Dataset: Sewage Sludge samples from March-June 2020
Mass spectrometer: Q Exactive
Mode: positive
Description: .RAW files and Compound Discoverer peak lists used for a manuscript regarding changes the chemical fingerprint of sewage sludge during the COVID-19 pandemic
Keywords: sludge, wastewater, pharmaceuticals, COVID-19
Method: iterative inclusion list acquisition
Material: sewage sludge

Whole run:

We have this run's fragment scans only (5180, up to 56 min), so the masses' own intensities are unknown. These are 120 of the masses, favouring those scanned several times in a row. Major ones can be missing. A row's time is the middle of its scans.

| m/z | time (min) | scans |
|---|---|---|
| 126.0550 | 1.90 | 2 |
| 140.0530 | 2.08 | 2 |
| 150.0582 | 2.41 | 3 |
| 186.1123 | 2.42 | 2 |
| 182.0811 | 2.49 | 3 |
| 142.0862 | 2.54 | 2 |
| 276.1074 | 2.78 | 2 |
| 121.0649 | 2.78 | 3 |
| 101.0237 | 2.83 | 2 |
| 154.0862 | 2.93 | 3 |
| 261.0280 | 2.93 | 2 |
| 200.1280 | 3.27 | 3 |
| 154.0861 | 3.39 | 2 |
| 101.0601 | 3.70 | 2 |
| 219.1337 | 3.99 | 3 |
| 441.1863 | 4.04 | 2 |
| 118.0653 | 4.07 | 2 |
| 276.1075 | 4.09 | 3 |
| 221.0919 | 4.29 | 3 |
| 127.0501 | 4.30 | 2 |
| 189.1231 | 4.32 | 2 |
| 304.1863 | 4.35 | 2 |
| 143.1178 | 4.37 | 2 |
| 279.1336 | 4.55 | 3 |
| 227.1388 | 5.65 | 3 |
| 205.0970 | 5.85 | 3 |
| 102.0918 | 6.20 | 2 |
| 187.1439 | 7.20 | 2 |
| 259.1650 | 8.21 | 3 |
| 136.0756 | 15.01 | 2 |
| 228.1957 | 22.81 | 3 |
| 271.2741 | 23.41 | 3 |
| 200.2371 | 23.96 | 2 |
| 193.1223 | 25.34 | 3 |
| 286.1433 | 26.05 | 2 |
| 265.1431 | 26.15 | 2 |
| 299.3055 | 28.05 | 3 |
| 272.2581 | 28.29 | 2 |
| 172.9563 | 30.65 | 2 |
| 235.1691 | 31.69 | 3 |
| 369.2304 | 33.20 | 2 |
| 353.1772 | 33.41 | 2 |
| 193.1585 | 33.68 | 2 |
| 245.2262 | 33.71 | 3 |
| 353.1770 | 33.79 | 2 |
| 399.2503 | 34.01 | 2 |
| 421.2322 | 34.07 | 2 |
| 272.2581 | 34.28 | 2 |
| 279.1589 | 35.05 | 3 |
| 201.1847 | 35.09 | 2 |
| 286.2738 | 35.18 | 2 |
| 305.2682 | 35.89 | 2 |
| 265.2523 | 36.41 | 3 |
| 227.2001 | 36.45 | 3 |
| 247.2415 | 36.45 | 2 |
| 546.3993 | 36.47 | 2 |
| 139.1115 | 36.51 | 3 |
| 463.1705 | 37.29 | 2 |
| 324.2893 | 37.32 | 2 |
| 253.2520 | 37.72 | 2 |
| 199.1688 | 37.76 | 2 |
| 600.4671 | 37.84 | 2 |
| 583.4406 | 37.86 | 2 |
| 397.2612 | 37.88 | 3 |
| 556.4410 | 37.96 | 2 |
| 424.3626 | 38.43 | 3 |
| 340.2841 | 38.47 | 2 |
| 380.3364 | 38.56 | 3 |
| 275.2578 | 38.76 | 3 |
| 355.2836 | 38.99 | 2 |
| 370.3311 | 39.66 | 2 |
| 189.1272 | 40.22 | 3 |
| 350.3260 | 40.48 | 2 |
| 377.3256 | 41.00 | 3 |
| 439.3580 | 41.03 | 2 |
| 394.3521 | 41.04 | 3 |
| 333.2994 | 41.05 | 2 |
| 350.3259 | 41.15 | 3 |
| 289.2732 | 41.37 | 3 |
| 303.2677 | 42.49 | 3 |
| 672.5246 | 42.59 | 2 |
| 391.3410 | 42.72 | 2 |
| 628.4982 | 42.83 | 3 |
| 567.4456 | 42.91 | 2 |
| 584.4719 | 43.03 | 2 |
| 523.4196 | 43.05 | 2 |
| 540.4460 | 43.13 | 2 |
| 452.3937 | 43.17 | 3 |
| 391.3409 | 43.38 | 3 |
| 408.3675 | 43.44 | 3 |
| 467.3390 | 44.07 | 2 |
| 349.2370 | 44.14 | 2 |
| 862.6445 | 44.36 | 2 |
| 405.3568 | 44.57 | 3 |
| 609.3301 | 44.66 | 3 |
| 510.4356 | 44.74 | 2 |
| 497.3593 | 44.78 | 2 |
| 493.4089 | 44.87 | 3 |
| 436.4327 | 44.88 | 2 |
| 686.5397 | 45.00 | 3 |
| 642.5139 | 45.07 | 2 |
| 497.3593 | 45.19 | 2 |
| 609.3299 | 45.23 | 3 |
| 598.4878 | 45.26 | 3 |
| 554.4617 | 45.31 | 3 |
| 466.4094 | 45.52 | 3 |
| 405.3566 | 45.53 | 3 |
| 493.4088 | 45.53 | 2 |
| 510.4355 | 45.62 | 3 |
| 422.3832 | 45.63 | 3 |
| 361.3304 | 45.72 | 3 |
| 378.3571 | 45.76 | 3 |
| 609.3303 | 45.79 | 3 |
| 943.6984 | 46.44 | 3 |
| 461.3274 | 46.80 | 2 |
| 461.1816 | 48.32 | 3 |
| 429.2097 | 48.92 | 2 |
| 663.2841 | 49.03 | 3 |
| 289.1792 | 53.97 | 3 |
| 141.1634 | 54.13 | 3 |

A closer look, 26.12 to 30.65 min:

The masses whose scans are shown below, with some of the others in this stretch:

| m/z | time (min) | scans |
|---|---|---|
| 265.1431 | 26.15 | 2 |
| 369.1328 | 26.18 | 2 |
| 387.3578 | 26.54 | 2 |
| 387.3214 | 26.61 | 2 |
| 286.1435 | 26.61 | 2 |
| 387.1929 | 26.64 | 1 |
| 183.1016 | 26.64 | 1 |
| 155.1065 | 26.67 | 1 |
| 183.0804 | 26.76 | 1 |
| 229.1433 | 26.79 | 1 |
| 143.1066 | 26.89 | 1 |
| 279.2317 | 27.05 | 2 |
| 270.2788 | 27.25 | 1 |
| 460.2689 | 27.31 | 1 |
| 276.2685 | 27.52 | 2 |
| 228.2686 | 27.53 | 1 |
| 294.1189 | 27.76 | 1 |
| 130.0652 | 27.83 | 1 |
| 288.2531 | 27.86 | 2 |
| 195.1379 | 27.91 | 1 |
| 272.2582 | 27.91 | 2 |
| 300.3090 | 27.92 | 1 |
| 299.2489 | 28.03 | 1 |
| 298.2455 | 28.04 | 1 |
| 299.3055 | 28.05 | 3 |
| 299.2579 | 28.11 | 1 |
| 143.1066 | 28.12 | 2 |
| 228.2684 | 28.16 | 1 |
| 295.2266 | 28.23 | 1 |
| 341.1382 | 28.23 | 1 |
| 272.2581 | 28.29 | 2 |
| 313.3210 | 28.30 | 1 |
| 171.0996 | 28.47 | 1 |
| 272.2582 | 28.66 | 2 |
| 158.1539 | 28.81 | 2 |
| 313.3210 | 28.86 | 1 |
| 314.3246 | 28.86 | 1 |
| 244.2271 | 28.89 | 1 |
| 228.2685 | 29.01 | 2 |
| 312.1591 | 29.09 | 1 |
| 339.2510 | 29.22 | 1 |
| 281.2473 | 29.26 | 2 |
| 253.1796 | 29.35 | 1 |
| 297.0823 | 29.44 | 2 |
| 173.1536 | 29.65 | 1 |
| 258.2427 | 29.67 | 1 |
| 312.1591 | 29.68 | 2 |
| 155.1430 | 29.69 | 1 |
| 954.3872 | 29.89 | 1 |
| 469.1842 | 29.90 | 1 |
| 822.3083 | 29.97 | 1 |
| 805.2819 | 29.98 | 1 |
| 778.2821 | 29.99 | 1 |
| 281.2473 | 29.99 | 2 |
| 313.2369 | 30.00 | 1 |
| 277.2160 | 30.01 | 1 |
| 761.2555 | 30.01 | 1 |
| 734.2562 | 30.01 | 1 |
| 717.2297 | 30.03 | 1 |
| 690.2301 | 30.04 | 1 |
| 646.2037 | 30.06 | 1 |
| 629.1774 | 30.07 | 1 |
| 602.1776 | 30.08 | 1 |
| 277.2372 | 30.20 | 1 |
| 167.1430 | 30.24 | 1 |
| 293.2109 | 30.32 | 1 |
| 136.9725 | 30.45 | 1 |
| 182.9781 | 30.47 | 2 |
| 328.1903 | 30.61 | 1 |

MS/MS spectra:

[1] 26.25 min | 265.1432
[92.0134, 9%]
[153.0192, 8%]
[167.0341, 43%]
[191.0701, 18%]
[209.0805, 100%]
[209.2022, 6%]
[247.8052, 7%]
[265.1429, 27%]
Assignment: C15H21O4+; most likely C15H20O4 as [M+H]+. No structure assigned.
Structure candidates for C15H20O4 [M+H]+, most likely first:
- 34% CC(C)=CCc1c(O)cc(O)c(C(=O)C(C)C)c1O
- 7% CC(C)=CCC1=C(O)C(=O)C(C(=O)CC(C)C)=C1O
- 59% something else
Fragment ions:
- 265.1429: C15H21O4+ (precursor)
- 209.0805: C11H13O4+ (loss of C4H8)
- 191.0701: C11H11O3+ (loss of C4H10O)
- 167.0341: C8H7O4+ (loss of C7H14)
- 153.0192: C7H5O4+

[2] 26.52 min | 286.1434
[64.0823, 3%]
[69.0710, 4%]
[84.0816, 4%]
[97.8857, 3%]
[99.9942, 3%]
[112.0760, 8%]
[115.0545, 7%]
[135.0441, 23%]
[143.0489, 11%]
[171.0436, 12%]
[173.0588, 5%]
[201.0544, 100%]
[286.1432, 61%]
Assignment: Level 2: Piperine | C17H19NO3 | [M+H]+ | N1(C(=O)C=CC=Cc2ccc3c(c2)OCO3)CCCCC1. (Alkaloids and derivatives).
Fragment ions:
- 286.1432: C17H20NO3+ (precursor)
- 201.0544: C12H9O3+ (piece *C(=O)C=CC=Cc1ccc2c(c1)OCO2)
- 171.0436: C11H7O2+
- 143.0489: C10H7O+
- 135.0441: C8H7O2+
- 115.0545: C9H7+
- 112.0760: C6H10NO+ (piece *C(=O)N1CCCCC1)
- 84.0816: C5H10N+ tetrahydropyridinium (piperidine type)
- 69.0710: C5H9+

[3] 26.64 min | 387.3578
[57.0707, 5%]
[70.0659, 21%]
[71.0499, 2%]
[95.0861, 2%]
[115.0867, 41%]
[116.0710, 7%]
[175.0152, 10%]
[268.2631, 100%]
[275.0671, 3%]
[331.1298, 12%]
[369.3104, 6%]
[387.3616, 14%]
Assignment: Ion formula probably C22H47N2O3+.

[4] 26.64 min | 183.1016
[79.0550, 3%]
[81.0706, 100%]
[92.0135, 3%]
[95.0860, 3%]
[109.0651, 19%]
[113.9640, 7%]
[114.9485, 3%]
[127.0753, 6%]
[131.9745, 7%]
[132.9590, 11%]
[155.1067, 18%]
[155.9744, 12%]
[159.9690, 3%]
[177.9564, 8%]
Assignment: Ion formula C10H15O3+; adduct and structure open.
Fragment ions:
- 155.1067: C9H15O2+ (loss of CO)
- 127.0753: C7H11O2+ (loss of C3H4O)
- 109.0651: C7H9O+ (loss of C3H6O2)
- 81.0706: C6H9+

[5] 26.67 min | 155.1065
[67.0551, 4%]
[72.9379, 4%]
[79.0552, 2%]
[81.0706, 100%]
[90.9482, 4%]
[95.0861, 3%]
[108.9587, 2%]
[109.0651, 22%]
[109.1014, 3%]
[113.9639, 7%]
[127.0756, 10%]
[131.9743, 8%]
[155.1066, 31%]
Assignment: Ion formula C9H15O2+; adduct and structure open.
Fragment ions:
- 155.1066: C9H15O2+ (precursor)
- 127.0756: C7H11O2+ (loss of C2H4)
- 109.0651: C7H9O+ (loss of C2H6O)
- 81.0706: C6H9+ (loss of C3H6O2)
- 67.0551: C5H7+ (loss of C4H8O2)

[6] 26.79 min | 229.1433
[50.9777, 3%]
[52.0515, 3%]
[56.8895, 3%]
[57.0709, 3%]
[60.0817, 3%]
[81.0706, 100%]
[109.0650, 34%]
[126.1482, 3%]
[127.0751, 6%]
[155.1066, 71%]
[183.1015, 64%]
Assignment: C12H21O4+; most likely C12H20O4 as [M+H]+. No structure assigned. Class: Carboxylic acids and derivatives.
Structure candidates for C12H20O4 [M+H]+, most likely first:
- 7% diethyl cyclohexane-1,4-dicarboxylate, CCOC(=O)C1CCC(C(=O)OCC)CC1
- 6% Diethyl hexahydrophthalate, CCOC(=O)C1CCCCC1C(=O)OCC
- 5% diethyl cyclohexane-1,3-dicarboxylate, CCOC(=O)C1CCCC(C(=O)OCC)C1
- 82% something else
Fragment ions:
- 183.1015: C10H15O3+ (loss of C2H6O)
- 155.1066: C9H15O2+ (loss of C3H6O2)
- 127.0751: C7H11O2+
- 109.0650: C7H9O+
- 81.0706: C6H9+

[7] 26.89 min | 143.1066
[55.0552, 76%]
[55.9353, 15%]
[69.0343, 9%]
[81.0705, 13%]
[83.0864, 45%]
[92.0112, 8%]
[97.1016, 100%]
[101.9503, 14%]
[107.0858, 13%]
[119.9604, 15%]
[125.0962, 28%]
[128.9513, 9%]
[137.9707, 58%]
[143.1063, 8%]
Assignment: [M+H]+ of C8H14O2; best candidate, uncertain: gamma-Octanolactone, CCCCC1CCC(=O)O1. Class: Lactones.
Structure candidates for C8H14O2 [M+H]+, most likely first:
- 50% gamma-Octanolactone, CCCCC1CCC(=O)O1
- 17% CCCC1CCCC(=O)O1
- 33% something else
Fragment ions:
- 143.1063: C8H15O2+ (precursor)
- 125.0962: C8H13O+ (loss of H2O)
- 107.0858: C8H11+ (loss of 2 H2O)
- 97.1016: C7H13+ (loss of CH2O2)
- 83.0864: C6H11+ (loss of C2H4O2)
- 81.0705: C6H9+ (loss of C2H6O2)
- 69.0343: C4H5O+ (loss of C4H10O)
- 55.0552: C4H7+ (loss of C4H8O2)

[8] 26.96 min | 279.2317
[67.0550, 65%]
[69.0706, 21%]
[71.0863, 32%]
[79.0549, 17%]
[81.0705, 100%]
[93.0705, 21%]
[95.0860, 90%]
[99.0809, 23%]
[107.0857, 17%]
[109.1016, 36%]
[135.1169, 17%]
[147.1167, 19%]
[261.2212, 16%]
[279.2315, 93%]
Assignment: Ion formula C18H31O2+; adduct and structure open. Class: Fatty Acyls.
Fragment ions:
- 279.2315: C18H31O2+ (precursor)
- 261.2212: C18H29O+ (loss of H2O)
- 147.1167: C11H15+
- 135.1169: C10H15+
- 109.1016: C8H13+
- 107.0857: C8H11+
- 99.0809: C6H11O+
- 95.0860: C7H11+
- 93.0705: C7H9+
- 81.0705: C6H9+
- 79.0549: C6H7+
- 71.0863: C5H11+
- 69.0706: C5H9+
- 67.0550: C5H7+

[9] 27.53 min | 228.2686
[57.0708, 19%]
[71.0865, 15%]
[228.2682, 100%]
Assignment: Ion formula C15H34N+; adduct and structure open. Class: Organonitrogen compounds.
Fragment ions:
- 228.2682: C15H34N+ (precursor)
- 71.0865: C5H11+
- 57.0708: C4H9+

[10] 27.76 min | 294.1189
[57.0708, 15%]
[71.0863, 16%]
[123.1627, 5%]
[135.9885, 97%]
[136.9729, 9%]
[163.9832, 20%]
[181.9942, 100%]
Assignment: Candidate ion formulas, none certain: C12H24NO3S2+ 0.10.

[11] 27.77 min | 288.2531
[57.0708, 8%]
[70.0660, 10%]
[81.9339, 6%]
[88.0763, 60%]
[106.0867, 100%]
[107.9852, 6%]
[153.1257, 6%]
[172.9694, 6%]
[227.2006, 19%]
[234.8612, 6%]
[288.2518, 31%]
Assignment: Level 2: Lauryl diethanolamide | C16H33NO3 | [M+H]+ | CCCCCCCCCCCC(=O)N(CCO)CCO Branching and double-bond position are not determined by this spectrum. (Fatty Acyls).
Fragment ions:
- 288.2518: C16H34NO3+ (precursor)
- 227.2006: C14H27O2+ (loss of C2H7NO)
- 106.0867: C4H12NO2+
- 88.0763: C4H10NO+
- 70.0660: C4H8N+
- 57.0708: C4H9+

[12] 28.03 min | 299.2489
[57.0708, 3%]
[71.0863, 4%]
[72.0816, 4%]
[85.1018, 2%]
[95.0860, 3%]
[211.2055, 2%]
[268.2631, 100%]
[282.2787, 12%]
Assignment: Ion formula probably C18H33O3+. The selected precursor is its M+2 isotope peak.

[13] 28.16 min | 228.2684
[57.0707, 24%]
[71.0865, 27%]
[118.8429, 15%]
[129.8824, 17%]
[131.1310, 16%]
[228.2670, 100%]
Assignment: Ion formula C15H34N+; adduct and structure open. Class: Organonitrogen compounds.
Fragment ions:
- 228.2670: C15H34N+ (precursor)
- 71.0865: C5H11+
- 57.0707: C4H9+

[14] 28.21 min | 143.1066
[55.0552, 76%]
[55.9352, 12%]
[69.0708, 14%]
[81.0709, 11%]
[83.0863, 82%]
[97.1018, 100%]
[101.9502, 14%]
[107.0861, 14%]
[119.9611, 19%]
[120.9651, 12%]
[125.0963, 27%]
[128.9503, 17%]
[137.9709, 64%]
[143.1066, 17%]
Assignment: Ion formula probably C8H15O2+. The call may need more than this one scan.
Structure candidates for C8H14O2 [M+H]+, most likely first:
- 37% gamma-Octanolactone, CCCCC1CCC(=O)O1
- 12% CCCC1CCCC(=O)O1
- 51% something else
Fragment ions:
- 143.1066: C8H15O2+ (precursor)
- 125.0963: C8H13O+ (loss of H2O)
- 107.0861: C8H11+ (loss of 2 H2O)
- 97.1018: C7H13+ (loss of CH2O2)
- 83.0863: C6H11+ (loss of C2H4O2)
- 81.0709: C6H9+ (loss of C2H6O2)
- 69.0708: C5H9+ (loss of C3H6O2)
- 55.0552: C4H7+ (loss of C4H8O2)

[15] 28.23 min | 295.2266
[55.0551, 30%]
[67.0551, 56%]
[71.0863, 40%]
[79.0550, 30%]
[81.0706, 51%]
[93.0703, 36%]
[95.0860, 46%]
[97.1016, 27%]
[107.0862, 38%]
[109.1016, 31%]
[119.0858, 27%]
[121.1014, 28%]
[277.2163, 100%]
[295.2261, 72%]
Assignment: Ion formula C18H31O3+; adduct and structure open.
Fragment ions:
- 295.2261: C18H31O3+ (precursor)
- 277.2163: C18H29O2+ (loss of H2O)
- 121.1014: C9H13+
- 119.0858: C9H11+
- 109.1016: C8H13+
- 107.0862: C8H11+
- 97.1016: C7H13+
- 95.0860: C7H11+
- 93.0703: C7H9+
- 81.0706: C6H9+
- 79.0550: C6H7+
- 71.0863: C5H11+
- 67.0551: C5H7+
- 55.0551: C4H7+

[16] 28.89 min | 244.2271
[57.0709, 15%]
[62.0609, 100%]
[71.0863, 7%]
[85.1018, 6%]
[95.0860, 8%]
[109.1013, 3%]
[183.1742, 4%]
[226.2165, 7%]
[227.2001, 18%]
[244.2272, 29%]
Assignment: N-lauroylethanolamine, CCCCCCCCCCCC(=O)NCCO or a close isomer (C14H29NO2, [M+H]+). Class: Organonitrogen compounds.
Fragment ions:
- 244.2272: C14H30NO2+ (precursor)
- 226.2165: C14H28NO+ (loss of H2O)
- 95.0860: C7H11+
- 85.1018: C6H13+
- 71.0863: C5H11+
- 62.0609: C2H8NO+
- 57.0709: C4H9+

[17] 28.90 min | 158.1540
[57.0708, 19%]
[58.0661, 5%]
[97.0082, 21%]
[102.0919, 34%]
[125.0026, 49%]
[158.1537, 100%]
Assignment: C9H20NO+; most likely C9H19NO as [M+H]+. No structure assigned.

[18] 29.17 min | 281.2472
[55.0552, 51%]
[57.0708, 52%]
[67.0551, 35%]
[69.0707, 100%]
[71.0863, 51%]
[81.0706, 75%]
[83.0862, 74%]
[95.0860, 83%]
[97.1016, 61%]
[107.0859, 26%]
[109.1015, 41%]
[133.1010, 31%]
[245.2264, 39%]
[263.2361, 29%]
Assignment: Ion formula C18H33O2+; adduct and structure open. Class: Fatty Acyls.
Fragment ions:
- 245.2264: C18H29+ (loss of 2 H2O)
- 133.1010: C10H13+
- 109.1015: C8H13+
- 107.0859: C8H11+
- 97.1016: C7H13+
- 95.0860: C7H11+
- 83.0862: C6H11+
- 81.0706: C6H9+
- 71.0863: C5H11+
- 69.0707: C5H9+
- 67.0551: C5H7+
- 57.0708: C4H9+
- 55.0552: C4H7+

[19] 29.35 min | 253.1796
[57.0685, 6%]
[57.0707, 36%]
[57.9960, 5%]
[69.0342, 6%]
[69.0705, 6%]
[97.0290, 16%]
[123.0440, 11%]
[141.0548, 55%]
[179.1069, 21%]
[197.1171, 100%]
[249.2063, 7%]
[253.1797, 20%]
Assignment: C15H25O3+; most likely C15H24O3 as [M+H]+. No structure assigned.
Structure candidates for C15H24O3 [M+H]+, most likely first:
- 9% 5,7-ditert-butyl-8-oxabicyclo[3.2.1]octane-3,6-dione, CC(C)(C)C1C(=O)C2(C(C)(C)C)CC(=O)CC1O2
- 4% CC(C)(C)CC(=O)C=CC=CC(=O)OC(C)(C)C (in silico)
- 87% something else
Fragment ions:
- 253.1797: C15H25O3+ (precursor)
- 197.1171: C11H17O3+ (loss of C4H8)
- 179.1069: C11H15O2+ (loss of C4H10O)
- 141.0548: C7H9O3+
- 123.0440: C7H7O2+
- 97.0290: C5H5O2+
- 69.0705: C5H9+
- 69.0342: C4H5O+
- 57.0707: C4H9+

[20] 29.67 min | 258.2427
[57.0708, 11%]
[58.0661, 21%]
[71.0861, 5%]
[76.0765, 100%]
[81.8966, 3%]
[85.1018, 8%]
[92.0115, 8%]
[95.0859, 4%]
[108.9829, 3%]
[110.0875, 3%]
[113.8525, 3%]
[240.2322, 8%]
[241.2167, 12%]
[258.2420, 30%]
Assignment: C15H32NO2+; most likely C15H31NO2 as [M+H]+. No structure assigned. Class: Fatty Acyls.
Fragment ions:
- 258.2420: C15H32NO2+ (precursor)
- 241.2167: C15H29O2+ (loss of NH3)
- 240.2322: C15H30NO+ (loss of H2O)
- 85.1018: C6H13+
- 76.0765: C3H10NO+
- 71.0861: C5H11+
- 58.0661: C3H8N+
- 57.0708: C4H9+

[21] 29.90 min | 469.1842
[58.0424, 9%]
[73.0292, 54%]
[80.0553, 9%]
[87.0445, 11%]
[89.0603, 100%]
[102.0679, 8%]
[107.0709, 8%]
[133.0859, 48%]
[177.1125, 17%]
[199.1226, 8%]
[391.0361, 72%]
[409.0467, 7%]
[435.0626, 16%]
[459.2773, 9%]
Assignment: Fragments with one fitting formula: 133.0859 C6H13O3+, 107.0709 C4H11O3+, 89.0603 C4H9O2+, 87.0445 C4H7O2+.

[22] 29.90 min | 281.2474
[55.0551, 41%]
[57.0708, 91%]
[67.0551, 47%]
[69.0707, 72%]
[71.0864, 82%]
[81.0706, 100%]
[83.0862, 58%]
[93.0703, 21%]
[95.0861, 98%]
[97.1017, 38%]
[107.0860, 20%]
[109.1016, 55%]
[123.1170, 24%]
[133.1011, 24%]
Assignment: Ion formula C18H33O2+; adduct and structure open. Class: Fatty Acyls.
Fragment ions:
- 133.1011: C10H13+
- 123.1170: C9H15+
- 109.1016: C8H13+
- 107.0860: C8H11+
- 97.1017: C7H13+
- 95.0861: C7H11+
- 93.0703: C7H9+
- 83.0862: C6H11+
- 81.0706: C6H9+
- 71.0864: C5H11+
- 69.0707: C5H9+
- 67.0551: C5H7+
- 57.0708: C4H9+
- 55.0551: C4H7+

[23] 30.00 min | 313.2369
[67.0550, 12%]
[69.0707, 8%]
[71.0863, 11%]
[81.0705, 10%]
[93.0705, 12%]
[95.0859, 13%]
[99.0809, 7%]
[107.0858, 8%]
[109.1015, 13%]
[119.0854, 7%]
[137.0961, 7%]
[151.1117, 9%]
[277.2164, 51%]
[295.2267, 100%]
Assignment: C18H33O4+; most likely C18H32O4 as [M+H]+. No structure assigned.
Fragment ions:
- 277.2164: C18H29O2+ (loss of 2 H2O)
- 151.1117: C10H15O+
- 137.0961: C9H13O+
- 119.0854: C9H11+
- 109.1015: C8H13+
- 107.0858: C8H11+
- 99.0809: C6H11O+
- 95.0859: C7H11+
- 93.0705: C7H9+
- 81.0705: C6H9+
- 71.0863: C5H11+
- 69.0707: C5H9+
- 67.0550: C5H7+

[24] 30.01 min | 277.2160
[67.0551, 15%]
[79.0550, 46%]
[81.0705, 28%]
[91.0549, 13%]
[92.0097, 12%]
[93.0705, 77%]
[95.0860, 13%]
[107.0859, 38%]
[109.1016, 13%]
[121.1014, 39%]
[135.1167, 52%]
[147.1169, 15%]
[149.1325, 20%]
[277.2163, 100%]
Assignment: Ion formula C18H29O2+; adduct and structure open. Class: Fatty Acyls.
Fragment ions:
- 277.2163: C18H29O2+ (precursor)
- 149.1325: C11H17+
- 147.1169: C11H15+
- 135.1167: C10H15+
- 121.1014: C9H13+
- 109.1016: C8H13+
- 107.0859: C8H11+
- 95.0860: C7H11+
- 93.0705: C7H9+
- 91.0549: C7H7+
- 81.0705: C6H9+
- 79.0550: C6H7+
- 67.0551: C5H7+

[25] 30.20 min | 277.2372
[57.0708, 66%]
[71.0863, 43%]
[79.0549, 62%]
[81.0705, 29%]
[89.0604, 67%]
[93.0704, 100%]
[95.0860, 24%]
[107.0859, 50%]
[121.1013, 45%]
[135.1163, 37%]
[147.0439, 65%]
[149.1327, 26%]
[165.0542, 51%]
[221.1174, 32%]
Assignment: C15H33O4+; most likely C15H32O4 as [M+H]+. No structure assigned.
Fragment ions:
- 149.1327: C11H17+
- 135.1163: C10H15+
- 121.1013: C9H13+
- 107.0859: C8H11+
- 95.0860: C7H11+
- 93.0704: C7H9+
- 81.0705: C6H9+
- 79.0549: C6H7+
- 71.0863: C5H11+
- 57.0708: C4H9+

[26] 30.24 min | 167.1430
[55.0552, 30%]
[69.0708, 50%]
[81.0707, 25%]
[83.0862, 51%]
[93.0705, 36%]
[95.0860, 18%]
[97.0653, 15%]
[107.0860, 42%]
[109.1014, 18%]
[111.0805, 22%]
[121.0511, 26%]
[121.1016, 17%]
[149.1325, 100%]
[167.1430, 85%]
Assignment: Ion formula C11H19O+; adduct and structure open.
Fragment ions:
- 167.1430: C11H19O+ (precursor)
- 149.1325: C11H17+ (loss of H2O)
- 121.1016: C9H13+ (loss of C2H6O)
- 111.0805: C7H11O+ (loss of C4H8)
- 109.1014: C8H13+ (loss of C3H6O)
- 107.0860: C8H11+ (loss of C3H8O)
- 97.0653: C6H9O+ (loss of C5H10)
- 95.0860: C7H11+ (loss of C4H8O)
- 93.0705: C7H9+ (loss of C4H10O)
- 83.0862: C6H11+ (loss of C5H8O)
- 81.0707: C6H9+ (loss of C5H10O)
- 69.0708: C5H9+ (loss of C6H10O)
- 55.0552: C4H7+

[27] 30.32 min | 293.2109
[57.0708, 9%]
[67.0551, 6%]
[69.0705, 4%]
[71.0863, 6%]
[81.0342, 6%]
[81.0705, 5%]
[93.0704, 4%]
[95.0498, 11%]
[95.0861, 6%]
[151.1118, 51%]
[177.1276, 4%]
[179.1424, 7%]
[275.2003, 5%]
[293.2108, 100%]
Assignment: Ion formula C18H29O3+; adduct and structure open.
Fragment ions:
- 293.2108: C18H29O3+ (precursor)
- 177.1276: C12H17O+
- 151.1118: C10H15O+
- 95.0861: C7H11+
- 95.0498: C6H7O+
- 93.0704: C7H9+
- 81.0705: C6H9+
- 81.0342: C5H5O+
- 71.0863: C5H11+
- 69.0705: C5H9+
- 67.0551: C5H7+
- 57.0708: C4H9+

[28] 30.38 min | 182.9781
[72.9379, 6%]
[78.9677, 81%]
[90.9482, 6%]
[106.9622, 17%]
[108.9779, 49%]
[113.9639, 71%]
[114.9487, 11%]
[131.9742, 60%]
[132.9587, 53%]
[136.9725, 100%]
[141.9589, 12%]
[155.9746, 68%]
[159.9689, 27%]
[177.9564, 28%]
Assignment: C4H7O4S2+; most likely C4H6O4S2 as [M+H]+. No structure assigned. Class: Carboxylic acids and derivatives.
Structure candidates for C4H6O4S2 [M+H]+, most likely first:
- 56% 2-(carboxymethyldisulfanyl)acetic acid, O=C(O)CSSCC(=O)O
- 44% something else
Fragment ions:
- 136.9725: C3H5O2S2+ (loss of CH2O2)
- 132.9587: C3HO4S+
- 108.9779: C2H5OS2+ (loss of C2H2O3)
- 106.9622: C2H3OS2+ (loss of C2H4O3)
- 78.9677: CH3S2+

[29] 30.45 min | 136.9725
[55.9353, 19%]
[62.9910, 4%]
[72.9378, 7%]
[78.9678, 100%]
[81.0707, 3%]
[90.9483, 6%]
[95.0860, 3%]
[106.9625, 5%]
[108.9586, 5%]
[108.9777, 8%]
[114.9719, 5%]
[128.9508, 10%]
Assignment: Ion formula C3H5O2S2+; adduct and structure open. Possibly formed in the source.
Fragment ions:
- 108.9777: C2H5OS2+ (loss of CO)
- 106.9625: C2H3OS2+ (loss of CH2O)
- 78.9678: CH3S2+ (loss of C2H2O2)

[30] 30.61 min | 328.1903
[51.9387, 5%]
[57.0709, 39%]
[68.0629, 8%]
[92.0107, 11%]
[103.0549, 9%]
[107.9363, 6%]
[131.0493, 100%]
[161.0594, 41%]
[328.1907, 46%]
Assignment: Ion formula C20H26NO3+; adduct and structure open.
Fragment ions:
- 328.1907: C20H26NO3+ (precursor)
- 161.0594: C10H9O2+
- 131.0493: C9H7O+
- 103.0549: C8H7+
- 57.0709: C4H9+

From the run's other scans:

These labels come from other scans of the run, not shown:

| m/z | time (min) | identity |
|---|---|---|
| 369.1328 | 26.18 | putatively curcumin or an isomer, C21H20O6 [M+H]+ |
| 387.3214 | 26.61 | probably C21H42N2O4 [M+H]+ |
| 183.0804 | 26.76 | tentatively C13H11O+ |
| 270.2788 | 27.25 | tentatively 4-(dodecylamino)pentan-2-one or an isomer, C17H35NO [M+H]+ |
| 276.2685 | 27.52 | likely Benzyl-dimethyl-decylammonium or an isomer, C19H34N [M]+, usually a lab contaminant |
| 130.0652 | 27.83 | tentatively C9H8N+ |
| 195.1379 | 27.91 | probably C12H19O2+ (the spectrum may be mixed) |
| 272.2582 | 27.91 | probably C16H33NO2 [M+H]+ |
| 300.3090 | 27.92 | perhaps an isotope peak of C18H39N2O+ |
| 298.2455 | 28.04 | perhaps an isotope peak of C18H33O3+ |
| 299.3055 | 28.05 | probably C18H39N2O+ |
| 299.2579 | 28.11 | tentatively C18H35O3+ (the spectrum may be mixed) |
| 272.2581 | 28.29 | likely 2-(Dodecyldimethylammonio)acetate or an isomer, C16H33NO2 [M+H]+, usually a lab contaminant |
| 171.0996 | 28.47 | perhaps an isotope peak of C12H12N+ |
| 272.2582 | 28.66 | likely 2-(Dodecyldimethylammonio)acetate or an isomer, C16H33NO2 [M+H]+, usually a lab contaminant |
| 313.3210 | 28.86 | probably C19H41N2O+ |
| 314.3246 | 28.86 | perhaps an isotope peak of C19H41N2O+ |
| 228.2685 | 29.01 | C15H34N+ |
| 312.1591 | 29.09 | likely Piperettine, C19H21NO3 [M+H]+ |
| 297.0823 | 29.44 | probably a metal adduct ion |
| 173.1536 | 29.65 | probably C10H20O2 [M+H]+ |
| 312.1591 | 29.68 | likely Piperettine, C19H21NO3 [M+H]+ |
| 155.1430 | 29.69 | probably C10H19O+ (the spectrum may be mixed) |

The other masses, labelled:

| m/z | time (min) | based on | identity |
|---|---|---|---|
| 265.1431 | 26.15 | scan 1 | probably C15H20O4 [M+H]+ |
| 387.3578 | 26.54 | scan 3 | tentatively C22H47N2O3+ |
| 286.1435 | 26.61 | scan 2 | putatively Piperine, C17H19NO3 [M+H]+ |
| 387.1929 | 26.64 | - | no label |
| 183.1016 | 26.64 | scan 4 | C10H15O3+ |
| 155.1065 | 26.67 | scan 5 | C9H15O2+ |
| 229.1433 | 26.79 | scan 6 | probably C12H20O4 [M+H]+ |
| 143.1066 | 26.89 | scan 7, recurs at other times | tentatively gamma-Octanolactone, C8H14O2 [M+H]+ (perhaps background, or a peak's tail) |
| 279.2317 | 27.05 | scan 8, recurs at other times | C18H31O2+ (perhaps background, or a peak's tail) |
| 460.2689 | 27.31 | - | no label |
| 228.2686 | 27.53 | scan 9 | C15H34N+ |
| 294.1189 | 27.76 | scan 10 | no label |
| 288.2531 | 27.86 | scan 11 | putatively Lauryl diethanolamide or an isomer, C16H33NO3 [M+H]+, usually a lab contaminant |
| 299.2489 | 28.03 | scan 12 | perhaps an isotope peak of C18H33O3+ |
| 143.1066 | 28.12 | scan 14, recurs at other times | tentatively C8H15O2+ (perhaps background, or a peak's tail) |
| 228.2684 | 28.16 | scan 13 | C15H34N+ |
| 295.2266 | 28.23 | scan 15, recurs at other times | C18H31O3+ (perhaps background, or a peak's tail) |
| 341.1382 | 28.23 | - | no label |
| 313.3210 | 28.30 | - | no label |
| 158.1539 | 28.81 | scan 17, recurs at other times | probably C9H19NO [M+H]+ (perhaps background, or a peak's tail) |
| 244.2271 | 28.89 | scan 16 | N-lauroylethanolamine or an isomer, C14H29NO2 [M+H]+ |
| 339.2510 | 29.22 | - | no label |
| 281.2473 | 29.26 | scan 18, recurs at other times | C18H33O2+ (perhaps background, or a peak's tail) |
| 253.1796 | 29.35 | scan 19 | probably C15H24O3 [M+H]+ |
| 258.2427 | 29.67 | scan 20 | probably C15H31NO2 [M+H]+ |
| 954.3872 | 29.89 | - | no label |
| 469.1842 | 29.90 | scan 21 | no label |
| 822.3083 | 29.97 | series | likely a PEG-type polymer or detergent, in a series with steps of C2H4O |
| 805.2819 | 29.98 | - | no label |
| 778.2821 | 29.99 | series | likely a PEG-type polymer or detergent, in a series with steps of C2H4O |
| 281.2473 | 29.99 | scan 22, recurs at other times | C18H33O2+ (perhaps background, or a peak's tail) |
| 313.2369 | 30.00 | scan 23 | probably C18H32O4 [M+H]+ |
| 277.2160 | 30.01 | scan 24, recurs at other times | C18H29O2+ (perhaps background, or a peak's tail) |
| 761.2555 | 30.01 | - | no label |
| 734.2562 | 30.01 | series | likely a PEG-type polymer or detergent, in a series with steps of C2H4O |
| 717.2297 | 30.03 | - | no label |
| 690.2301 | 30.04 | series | likely a PEG-type polymer or detergent, in a series with steps of C2H4O |
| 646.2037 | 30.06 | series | likely a PEG-type polymer or detergent, in a series with steps of C2H4O |
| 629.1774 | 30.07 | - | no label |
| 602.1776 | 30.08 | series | likely a PEG-type polymer or detergent, in a series with steps of C2H4O |
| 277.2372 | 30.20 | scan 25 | probably C15H32O4 [M+H]+ |
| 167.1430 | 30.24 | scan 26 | C11H19O+ |
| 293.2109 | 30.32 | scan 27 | C18H29O3+ |
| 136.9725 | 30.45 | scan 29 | probably C3H5O2S2+ |
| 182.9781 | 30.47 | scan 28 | probably C4H6O4S2 [M+H]+ |
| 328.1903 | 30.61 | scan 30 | C20H26NO3+ |